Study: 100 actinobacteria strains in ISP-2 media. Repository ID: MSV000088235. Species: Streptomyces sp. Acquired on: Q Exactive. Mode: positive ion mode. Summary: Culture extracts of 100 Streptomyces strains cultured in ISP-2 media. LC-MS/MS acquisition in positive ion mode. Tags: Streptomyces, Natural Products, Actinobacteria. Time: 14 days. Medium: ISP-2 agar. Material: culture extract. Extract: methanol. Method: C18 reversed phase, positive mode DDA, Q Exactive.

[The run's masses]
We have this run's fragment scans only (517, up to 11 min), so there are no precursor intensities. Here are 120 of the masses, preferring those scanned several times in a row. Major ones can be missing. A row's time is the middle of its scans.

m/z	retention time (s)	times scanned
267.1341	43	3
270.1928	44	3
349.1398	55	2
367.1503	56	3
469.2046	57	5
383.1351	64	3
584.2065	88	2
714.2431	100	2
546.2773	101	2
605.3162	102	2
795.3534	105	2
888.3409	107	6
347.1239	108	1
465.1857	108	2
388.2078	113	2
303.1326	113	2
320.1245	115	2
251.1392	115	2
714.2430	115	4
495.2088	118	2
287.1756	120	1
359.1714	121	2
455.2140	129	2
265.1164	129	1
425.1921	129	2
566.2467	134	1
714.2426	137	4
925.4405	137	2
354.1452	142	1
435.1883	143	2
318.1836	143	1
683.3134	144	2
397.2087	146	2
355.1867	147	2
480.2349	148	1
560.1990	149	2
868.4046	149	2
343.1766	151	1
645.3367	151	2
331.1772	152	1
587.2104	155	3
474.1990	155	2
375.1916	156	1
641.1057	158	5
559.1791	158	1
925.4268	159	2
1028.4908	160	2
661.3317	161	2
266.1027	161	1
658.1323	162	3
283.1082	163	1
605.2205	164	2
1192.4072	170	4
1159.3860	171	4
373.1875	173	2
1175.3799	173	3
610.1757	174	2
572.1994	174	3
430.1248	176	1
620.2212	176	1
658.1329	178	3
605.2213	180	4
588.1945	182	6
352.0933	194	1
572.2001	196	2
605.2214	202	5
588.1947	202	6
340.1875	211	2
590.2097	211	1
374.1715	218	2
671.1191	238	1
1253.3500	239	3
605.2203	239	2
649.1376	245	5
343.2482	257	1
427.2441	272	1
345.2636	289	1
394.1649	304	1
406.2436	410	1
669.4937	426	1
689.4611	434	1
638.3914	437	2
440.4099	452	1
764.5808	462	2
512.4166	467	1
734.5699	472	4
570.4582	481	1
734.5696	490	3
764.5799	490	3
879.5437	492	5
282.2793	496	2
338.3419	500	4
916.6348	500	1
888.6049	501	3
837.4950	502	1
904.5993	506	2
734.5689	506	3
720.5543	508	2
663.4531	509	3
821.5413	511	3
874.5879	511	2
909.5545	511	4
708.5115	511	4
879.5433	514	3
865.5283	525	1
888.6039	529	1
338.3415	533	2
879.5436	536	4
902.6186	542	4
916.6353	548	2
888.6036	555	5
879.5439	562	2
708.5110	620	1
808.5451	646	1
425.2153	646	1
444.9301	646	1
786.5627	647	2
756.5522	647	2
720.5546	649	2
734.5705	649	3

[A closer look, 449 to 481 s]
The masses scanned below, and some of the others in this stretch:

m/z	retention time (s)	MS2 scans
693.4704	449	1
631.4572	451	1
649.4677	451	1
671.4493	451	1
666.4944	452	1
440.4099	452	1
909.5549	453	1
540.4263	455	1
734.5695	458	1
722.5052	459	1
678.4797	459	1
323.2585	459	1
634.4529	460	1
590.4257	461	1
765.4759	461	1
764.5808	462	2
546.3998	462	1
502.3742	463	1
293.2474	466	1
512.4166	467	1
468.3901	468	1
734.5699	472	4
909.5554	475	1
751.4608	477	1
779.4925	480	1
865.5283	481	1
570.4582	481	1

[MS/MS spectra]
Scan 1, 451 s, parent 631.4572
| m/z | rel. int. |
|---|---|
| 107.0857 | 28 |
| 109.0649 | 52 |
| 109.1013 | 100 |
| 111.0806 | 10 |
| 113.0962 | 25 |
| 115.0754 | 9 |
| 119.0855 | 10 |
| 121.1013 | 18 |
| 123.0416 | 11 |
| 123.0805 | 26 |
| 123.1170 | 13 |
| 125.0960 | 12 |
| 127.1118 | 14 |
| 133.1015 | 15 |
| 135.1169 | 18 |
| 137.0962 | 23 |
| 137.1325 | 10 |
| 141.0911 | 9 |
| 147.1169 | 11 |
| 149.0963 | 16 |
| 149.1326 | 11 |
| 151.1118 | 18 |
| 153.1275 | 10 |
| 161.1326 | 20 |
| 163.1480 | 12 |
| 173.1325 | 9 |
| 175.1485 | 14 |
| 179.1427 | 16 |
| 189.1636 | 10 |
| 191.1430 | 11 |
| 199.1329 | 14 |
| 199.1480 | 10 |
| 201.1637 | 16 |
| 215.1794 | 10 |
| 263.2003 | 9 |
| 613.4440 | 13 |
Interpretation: Ion formula probably C38H63O7+. Confidence 0.65.
Peak formulas, by exact mass: m/z 107.0857 C8H11+; m/z 109.0649 C7H9O+; m/z 109.1013 C8H13+; m/z 111.0806 C7H11O+; m/z 113.0962 C7H13O+; m/z 115.0754 C6H11O2+; m/z 119.0855 C9H11+; m/z 121.1013 C9H13+; m/z 123.0805 C8H11O+; m/z 123.1170 C9H15+; m/z 125.0960 C8H13O+; m/z 127.1118 C8H15O+; m/z 133.1015 C10H13+; m/z 135.1169 C10H15+; m/z 137.0962 C9H13O+; m/z 137.1325 C10H17+; m/z 141.0911 C8H13O2+; m/z 147.1169 C11H15+; m/z 149.0963 C10H13O+; m/z 149.1326 C11H17+; m/z 151.1118 C10H15O+; m/z 153.1275 C10H17O+; m/z 161.1326 C12H17+; m/z 163.1480 C12H19+; m/z 173.1325 C13H17+; m/z 175.1485 C13H19+; m/z 179.1427 C12H19O+; m/z 189.1636 C14H21+; m/z 191.1430 C13H19O+; m/z 199.1329 C11H19O3+; m/z 199.1480 C15H19+; m/z 201.1637 C15H21+; m/z 215.1794 C16H23+; m/z 263.2003 C17H27O2+; m/z 613.4440 C38H61O6+ loss of H2O

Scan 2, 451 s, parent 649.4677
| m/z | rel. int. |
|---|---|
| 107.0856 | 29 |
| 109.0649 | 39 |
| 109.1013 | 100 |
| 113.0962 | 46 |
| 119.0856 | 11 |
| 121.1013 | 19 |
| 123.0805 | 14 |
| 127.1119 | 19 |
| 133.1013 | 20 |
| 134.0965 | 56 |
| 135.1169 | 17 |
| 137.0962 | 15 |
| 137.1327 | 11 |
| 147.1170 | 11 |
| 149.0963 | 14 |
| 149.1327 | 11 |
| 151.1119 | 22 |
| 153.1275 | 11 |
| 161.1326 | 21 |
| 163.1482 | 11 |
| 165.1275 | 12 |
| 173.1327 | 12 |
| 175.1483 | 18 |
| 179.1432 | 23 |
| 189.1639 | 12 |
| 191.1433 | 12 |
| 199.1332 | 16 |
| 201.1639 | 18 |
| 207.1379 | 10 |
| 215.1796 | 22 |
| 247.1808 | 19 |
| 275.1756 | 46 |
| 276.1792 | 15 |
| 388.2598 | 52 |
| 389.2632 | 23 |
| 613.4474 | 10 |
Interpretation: Ion formula probably C38H65O8+. Confidence 0.65.
Peak formulas, by exact mass: m/z 107.0856 C8H11+; m/z 109.0649 C7H9O+; m/z 109.1013 C8H13+; m/z 113.0962 C7H13O+; m/z 119.0856 C9H11+; m/z 121.1013 C9H13+; m/z 123.0805 C8H11O+; m/z 127.1119 C8H15O+; m/z 133.1013 C10H13+; m/z 135.1169 C10H15+; m/z 137.0962 C9H13O+; m/z 137.1327 C10H17+; m/z 147.1170 C11H15+; m/z 149.0963 C10H13O+; m/z 149.1327 C11H17+; m/z 151.1119 C10H15O+; m/z 153.1275 C10H17O+; m/z 161.1326 C12H17+; m/z 163.1482 C12H19+; m/z 165.1275 C11H17O+; m/z 173.1327 C13H17+; m/z 175.1483 C13H19+; m/z 179.1432 C12H19O+; m/z 189.1639 C14H21+; m/z 191.1433 C13H19O+; m/z 199.1332 C11H19O3+; m/z 201.1639 C15H21+; m/z 207.1379 C13H19O2+; m/z 215.1796 C16H23+; m/z 388.2598 C24H36O4+•; m/z 613.4474 C38H61O6+ loss of 2 H2O

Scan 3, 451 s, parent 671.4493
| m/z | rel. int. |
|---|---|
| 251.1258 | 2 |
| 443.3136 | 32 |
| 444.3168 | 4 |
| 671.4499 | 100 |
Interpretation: Ion C38H64NaO8+, likely [M+Na]+ of C38H64O8; structure open. Confidence 0.97.
Peak formulas, by exact mass: m/z 251.1258 C12H20NaO4+; m/z 671.4499 C38H64NaO8+ precursor

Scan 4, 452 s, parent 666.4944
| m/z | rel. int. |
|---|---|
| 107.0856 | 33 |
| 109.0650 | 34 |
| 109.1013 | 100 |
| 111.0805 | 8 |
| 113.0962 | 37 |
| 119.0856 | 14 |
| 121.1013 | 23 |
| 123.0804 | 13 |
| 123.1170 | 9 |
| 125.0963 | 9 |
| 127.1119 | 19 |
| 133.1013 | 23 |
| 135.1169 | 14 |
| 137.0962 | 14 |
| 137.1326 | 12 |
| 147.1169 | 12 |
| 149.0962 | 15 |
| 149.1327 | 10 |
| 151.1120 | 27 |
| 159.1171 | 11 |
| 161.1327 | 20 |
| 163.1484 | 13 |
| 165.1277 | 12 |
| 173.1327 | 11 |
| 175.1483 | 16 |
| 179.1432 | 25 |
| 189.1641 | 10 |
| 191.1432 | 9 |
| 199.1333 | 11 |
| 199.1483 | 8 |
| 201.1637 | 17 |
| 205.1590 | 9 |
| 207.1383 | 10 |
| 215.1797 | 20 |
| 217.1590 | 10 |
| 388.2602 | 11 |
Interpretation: Comes out with scan 3, and the two masses fit one molecule, C38H64O8, as [M+Na]+ there and [M+NH4]+ here. So this ion is probably C38H68NO8+.
Peak formulas, by exact mass: m/z 107.0856 C8H11+; m/z 109.0650 C7H9O+; m/z 109.1013 C8H13+; m/z 111.0805 C7H11O+; m/z 113.0962 C7H13O+; m/z 119.0856 C9H11+; m/z 121.1013 C9H13+; m/z 123.0804 C8H11O+; m/z 123.1170 C9H15+; m/z 125.0963 C8H13O+; m/z 127.1119 C8H15O+; m/z 133.1013 C10H13+; m/z 135.1169 C10H15+; m/z 137.0962 C9H13O+; m/z 137.1326 C10H17+; m/z 147.1169 C11H15+; m/z 149.0962 C10H13O+; m/z 149.1327 C11H17+; m/z 151.1120 C10H15O+; m/z 159.1171 C12H15+; m/z 161.1327 C12H17+; m/z 163.1484 C12H19+; m/z 165.1277 C11H17O+; m/z 173.1327 C13H17+; m/z 175.1483 C13H19+; m/z 179.1432 C12H19O+; m/z 189.1641 C14H21+; m/z 191.1432 C13H19O+; m/z 199.1333 C11H19O3+; m/z 199.1483 C15H19+; m/z 201.1637 C15H21+; m/z 205.1590 C14H21O+; m/z 207.1383 C13H19O2+; m/z 215.1797 C16H23+; m/z 217.1590 C15H21O+; m/z 388.2602 C24H36O4+•

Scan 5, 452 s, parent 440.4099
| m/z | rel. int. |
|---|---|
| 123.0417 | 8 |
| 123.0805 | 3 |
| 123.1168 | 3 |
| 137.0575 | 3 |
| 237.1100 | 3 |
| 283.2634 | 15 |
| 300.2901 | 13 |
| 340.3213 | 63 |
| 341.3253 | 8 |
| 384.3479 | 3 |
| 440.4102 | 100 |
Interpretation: Ion C27H54NO3+, likely [M+H]+ of C27H53NO3; structure open. Confidence 0.92.
Peak formulas, by exact mass: m/z 123.0805 C8H11O+; m/z 123.1168 C9H15+; m/z 283.2634 C18H35O2+ loss of C9H19NO; m/z 300.2901 C18H38NO2+ loss of C9H16O; m/z 340.3213 C21H42NO2+ loss of C6H12O; m/z 384.3479 C23H46NO3+ loss of C4H8; m/z 440.4102 C27H54NO3+ precursor
Possible structures for C27H53NO3 [M+H]+ (probability): CCCCCCCCCCCCCCCC(=O)OCCN1C(C)(C)CC(O)CC1(C)C (in silico), p=21%; something else, p=79%

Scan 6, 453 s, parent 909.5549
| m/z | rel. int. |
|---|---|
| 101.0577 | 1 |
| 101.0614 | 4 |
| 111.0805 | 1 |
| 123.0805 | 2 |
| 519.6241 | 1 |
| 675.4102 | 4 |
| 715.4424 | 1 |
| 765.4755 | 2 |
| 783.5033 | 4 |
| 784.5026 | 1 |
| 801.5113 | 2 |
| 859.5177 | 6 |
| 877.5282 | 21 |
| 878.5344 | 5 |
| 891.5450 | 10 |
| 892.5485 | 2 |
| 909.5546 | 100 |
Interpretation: Neutral losses: H2O to 891.5450, CH4O to 877.5282. Fragments with one fitting formula: 111.0805 C7H11O+.

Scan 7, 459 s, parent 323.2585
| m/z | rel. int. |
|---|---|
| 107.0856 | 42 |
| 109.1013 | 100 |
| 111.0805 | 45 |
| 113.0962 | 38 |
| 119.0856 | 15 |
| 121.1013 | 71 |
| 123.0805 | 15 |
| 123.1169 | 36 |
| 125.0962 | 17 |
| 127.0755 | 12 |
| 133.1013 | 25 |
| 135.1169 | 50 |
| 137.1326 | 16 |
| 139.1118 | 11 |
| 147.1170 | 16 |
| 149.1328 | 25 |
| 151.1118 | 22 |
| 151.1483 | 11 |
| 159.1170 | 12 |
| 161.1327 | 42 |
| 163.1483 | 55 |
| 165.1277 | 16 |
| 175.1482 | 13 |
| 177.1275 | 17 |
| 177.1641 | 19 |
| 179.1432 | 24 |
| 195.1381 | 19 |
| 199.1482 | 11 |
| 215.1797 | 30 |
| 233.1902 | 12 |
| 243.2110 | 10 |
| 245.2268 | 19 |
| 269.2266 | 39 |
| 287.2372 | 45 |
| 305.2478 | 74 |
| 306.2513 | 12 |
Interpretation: Composition C20H35O3+; not identified further. Confidence 1.00.
Peak formulas, by exact mass: m/z 107.0856 C8H11+; m/z 109.1013 C8H13+; m/z 111.0805 C7H11O+; m/z 113.0962 C7H13O+; m/z 119.0856 C9H11+; m/z 121.1013 C9H13+; m/z 123.0805 C8H11O+; m/z 123.1169 C9H15+; m/z 125.0962 C8H13O+ loss of C12H22O2; m/z 127.0755 C7H11O2+ loss of C13H24O; m/z 133.1013 C10H13+ loss of C10H22O3; m/z 135.1169 C10H15+ loss of C10H20O3; m/z 137.1326 C10H17+ loss of C10H18O3; m/z 139.1118 C9H15O+ loss of C11H20O2; m/z 147.1170 C11H15+ loss of C9H20O3; m/z 149.1328 C11H17+ loss of C9H18O3; m/z 151.1118 C10H15O+ loss of C10H20O2; m/z 151.1483 C11H19+ loss of C9H16O3; m/z 159.1170 C12H15+; m/z 161.1327 C12H17+ loss of C8H18O3; m/z 163.1483 C12H19+ loss of C8H16O3; m/z 165.1277 C11H17O+ loss of C9H18O2; m/z 175.1482 C13H19+ loss of C7H16O3; m/z 177.1275 C12H17O+ loss of C8H18O2; m/z 177.1641 C13H21+ loss of C7H14O3; m/z 179.1432 C12H19O+ loss of C8H16O2; m/z 195.1381 C12H19O2+ loss of C8H16O; m/z 233.1902 C16H25O+ loss of C4H10O2; m/z 243.2110 C18H27+; m/z 245.2268 C18H29+ loss of C2H6O3; m/z 269.2266 C20H29+ loss of 3 H2O; m/z 287.2372 C20H31O+ loss of 2 H2O; m/z 305.2478 C20H33O2+ loss of H2O

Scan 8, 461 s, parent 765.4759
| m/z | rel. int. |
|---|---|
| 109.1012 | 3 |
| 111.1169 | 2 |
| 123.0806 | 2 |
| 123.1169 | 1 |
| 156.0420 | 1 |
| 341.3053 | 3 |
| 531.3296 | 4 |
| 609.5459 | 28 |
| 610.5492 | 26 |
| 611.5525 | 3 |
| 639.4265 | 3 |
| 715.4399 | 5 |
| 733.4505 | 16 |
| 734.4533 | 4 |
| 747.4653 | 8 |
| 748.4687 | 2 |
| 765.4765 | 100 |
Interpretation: Neutral losses: H2O to 747.4653, CH4O to 733.4505. Fragments with one fitting formula: 123.1169 C9H15+, 123.0806 C8H11O+, 111.1169 C8H15+, 109.1012 C8H13+.

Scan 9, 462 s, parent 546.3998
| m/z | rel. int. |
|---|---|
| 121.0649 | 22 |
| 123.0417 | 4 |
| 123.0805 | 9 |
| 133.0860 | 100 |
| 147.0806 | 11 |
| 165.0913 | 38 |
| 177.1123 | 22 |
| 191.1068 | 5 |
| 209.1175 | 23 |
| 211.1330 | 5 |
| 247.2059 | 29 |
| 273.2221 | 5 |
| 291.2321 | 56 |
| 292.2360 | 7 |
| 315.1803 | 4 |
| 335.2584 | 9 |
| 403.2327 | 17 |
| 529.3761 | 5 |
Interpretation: Tentatively CCCCCCCCCc1ccc(OCCOCCOCCOCCOCCOCCOCCO)cc1 or a related isomer (C29H52O8, [M+NH4]+). Confidence 0.51.
Peak formulas, by exact mass: m/z 121.0649 C8H9O+; m/z 123.0805 C8H11O+; m/z 147.0806 C10H11O+; m/z 165.0913 C10H13O2+; m/z 191.1068 C12H15O2+; m/z 209.1175 C12H17O3+; m/z 211.1330 C12H19O3+; m/z 247.2059 C17H27O+; m/z 273.2221 C19H29O+; m/z 291.2321 C19H31O2+; m/z 315.1803 C16H27O6+; m/z 403.2327 C20H35O8+ loss of C9H21N; m/z 529.3761 C29H53O8+ loss of NH3
Possible structures for C29H52O8 [M+NH4]+ (probability): CCCCCCCCCc1ccc(OCCOCCOCCOCCOCCOCCOCCO)cc1, p=21%; CCCCCCC(C)(C)c1ccc(OCCOCCOCCOCCOCCOCCOCCO)cc1, p=17%; something else, p=62%

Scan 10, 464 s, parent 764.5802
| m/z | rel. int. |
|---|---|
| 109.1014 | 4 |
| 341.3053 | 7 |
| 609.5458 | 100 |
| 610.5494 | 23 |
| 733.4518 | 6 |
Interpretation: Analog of PC 30:0; mass difference +58.0419, +C3H6O. Ion C41H83NO9P+, neutral C41H82NO9P. The scaffold is a hypothesis.
Peak formulas, by exact mass: m/z 109.1014 C8H13+; m/z 609.5458 C38H73O5+ loss of C3H10NO4P

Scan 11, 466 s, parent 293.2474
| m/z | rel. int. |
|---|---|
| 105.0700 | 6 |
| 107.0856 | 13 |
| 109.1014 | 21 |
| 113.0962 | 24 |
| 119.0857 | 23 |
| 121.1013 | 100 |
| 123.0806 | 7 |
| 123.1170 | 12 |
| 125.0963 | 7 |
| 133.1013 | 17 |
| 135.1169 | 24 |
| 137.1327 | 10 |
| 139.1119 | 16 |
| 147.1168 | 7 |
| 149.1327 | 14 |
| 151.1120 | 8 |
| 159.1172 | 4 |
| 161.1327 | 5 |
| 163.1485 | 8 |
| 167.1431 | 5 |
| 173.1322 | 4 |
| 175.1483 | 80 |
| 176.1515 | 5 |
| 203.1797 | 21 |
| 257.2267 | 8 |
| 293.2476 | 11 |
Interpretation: Composition C19H33O2+; not identified further. Confidence 0.99.
Peak formulas, by exact mass: m/z 105.0700 C8H9+ loss of C11H24O2; m/z 107.0856 C8H11+ loss of C11H22O2; m/z 109.1014 C8H13+ loss of C11H20O2; m/z 113.0962 C7H13O+ loss of C12H20O; m/z 119.0857 C9H11+ loss of C10H22O2; m/z 121.1013 C9H13+ loss of C10H20O2; m/z 123.0806 C8H11O+ loss of C11H22O; m/z 123.1170 C9H15+ loss of C10H18O2; m/z 125.0963 C8H13O+ loss of C11H20O; m/z 133.1013 C10H13+ loss of C9H20O2; m/z 135.1169 C10H15+ loss of C9H18O2; m/z 137.1327 C10H17+ loss of C9H16O2; m/z 139.1119 C9H15O+ loss of C10H18O; m/z 147.1168 C11H15+ loss of C8H18O2; m/z 149.1327 C11H17+ loss of C8H16O2; m/z 151.1120 C10H15O+ loss of C9H18O; m/z 159.1172 C12H15+; m/z 161.1327 C12H17+ loss of C7H16O2; m/z 163.1485 C12H19+ loss of C7H14O2; m/z 167.1431 C11H19O+ loss of C8H14O; m/z 175.1483 C13H19+ loss of C6H14O2; m/z 203.1797 C15H23+ loss of C4H10O2; m/z 257.2267 C19H29+ loss of 2 H2O; m/z 293.2476 C19H33O2+ precursor

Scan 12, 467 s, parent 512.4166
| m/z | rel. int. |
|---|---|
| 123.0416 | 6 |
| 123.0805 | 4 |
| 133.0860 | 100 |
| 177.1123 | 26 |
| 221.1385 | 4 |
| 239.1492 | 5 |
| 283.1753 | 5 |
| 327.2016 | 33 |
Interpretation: Ion C26H58NO8+, likely [M+NH4]+ of C26H54O8; structure open. Confidence 0.95. Class: Organooxygen compounds.
Peak formulas, by exact mass: m/z 123.0805 C8H11O+; m/z 133.0860 C6H13O3+; m/z 177.1123 C8H17O4+; m/z 221.1385 C10H21O5+; m/z 239.1492 C10H23O6+; m/z 283.1753 C12H27O7+; m/z 327.2016 C14H31O8+ loss of C12H27N
Possible structures for C26H54O8 [M+NH4]+ (probability): Dodecylheptaglycol, CCCCCCCCCCCCOCCOCCOCCOCCOCCOCCOCCO, p=38%; CCCCCCCCCCC(C)OCCOCCOCCOCCOCCOCCOCCO (in silico), p=4%; CCCCCCCC(CCCC)OCCOCCOCCOCCOCCOCCOCCO, p=4%; something else, p=54%

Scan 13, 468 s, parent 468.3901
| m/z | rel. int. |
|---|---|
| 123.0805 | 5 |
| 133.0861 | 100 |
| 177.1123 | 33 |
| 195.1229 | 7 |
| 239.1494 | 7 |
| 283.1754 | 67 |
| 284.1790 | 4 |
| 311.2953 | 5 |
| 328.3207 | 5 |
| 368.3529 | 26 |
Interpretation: Composition C24H54NO7+; not identified further. Confidence 0.96. Class: Organooxygen compounds.
Peak formulas, by exact mass: m/z 123.0805 C8H11O+; m/z 195.1229 C8H19O5+; m/z 239.1494 C10H23O6+; m/z 283.1754 C12H27O7+ loss of C12H27N; m/z 368.3529 C23H46NO2+

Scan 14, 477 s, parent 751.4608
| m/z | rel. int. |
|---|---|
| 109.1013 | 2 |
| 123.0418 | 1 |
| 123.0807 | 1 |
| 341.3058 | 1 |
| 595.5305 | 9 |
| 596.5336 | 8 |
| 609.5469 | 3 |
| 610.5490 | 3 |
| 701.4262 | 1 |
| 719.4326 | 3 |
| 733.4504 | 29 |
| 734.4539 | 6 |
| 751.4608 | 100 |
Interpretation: Neutral losses: H2O to 733.4504. Fragments with one fitting formula: 109.1013 C8H13+.

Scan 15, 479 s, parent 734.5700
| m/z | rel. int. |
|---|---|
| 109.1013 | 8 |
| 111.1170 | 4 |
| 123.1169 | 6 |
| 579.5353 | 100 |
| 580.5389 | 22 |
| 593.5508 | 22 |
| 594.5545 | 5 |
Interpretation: Composition C40H81NO8P+; not identified further. Confidence 0.99. Class: Glycerophospholipids.
Peak formulas, by exact mass: m/z 109.1013 C8H13+; m/z 111.1170 C8H15+; m/z 123.1169 C9H15+; m/z 579.5353 C37H71O4+ loss of C3H10NO4P; m/z 593.5508 C38H73O4+ loss of C2H8NO4P

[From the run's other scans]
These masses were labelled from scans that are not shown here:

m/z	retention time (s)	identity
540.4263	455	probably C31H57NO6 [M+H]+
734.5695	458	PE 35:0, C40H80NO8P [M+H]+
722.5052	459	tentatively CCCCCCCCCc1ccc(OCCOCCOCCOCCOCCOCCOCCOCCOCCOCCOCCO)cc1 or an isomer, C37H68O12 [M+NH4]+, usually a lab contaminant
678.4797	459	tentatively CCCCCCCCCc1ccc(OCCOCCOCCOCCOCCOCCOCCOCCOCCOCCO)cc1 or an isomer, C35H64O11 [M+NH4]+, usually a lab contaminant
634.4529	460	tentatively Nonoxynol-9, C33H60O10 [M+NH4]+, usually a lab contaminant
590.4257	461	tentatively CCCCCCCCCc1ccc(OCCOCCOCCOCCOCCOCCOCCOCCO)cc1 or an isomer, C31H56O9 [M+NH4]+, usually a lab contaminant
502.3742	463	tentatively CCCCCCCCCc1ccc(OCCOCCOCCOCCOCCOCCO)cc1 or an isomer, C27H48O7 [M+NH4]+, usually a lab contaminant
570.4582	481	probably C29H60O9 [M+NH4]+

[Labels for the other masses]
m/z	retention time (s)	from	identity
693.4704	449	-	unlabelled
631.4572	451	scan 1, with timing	probably [M+H-H2O]+ of the molecule that gives 666.4944 (C38H64O8)
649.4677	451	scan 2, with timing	probably [M+H]+ of the molecule that gives 666.4944 (C38H64O8)
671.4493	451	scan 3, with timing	probably [M+Na]+ of the molecule that gives 666.4944 (C38H64O8)
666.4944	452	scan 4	probably C38H64O8 [M+NH4]+
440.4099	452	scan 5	probably C27H53NO3 [M+H]+
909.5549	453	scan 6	unlabelled
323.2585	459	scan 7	C20H35O3+
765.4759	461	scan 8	unlabelled
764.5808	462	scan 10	C41H83NO9P+
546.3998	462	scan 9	tentatively CCCCCCCCCc1ccc(OCCOCCOCCOCCOCCOCCOCCO)cc1 or an isomer, C29H52O8 [M+NH4]+, usually a lab contaminant
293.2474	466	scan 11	C19H33O2+
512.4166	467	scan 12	probably C26H54O8 [M+NH4]+
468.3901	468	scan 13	C24H54NO7+
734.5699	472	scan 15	C40H81NO8P+
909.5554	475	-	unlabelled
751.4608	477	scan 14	unlabelled
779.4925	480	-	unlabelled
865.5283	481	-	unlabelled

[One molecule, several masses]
- At 452 s, 4 masses probably come from one molecule, C38H64O8: 666.4944 [M+NH4]+, 649.4677 [M+H]+, 671.4493 [M+Na]+ and 631.4572 [M+H-H2O]+.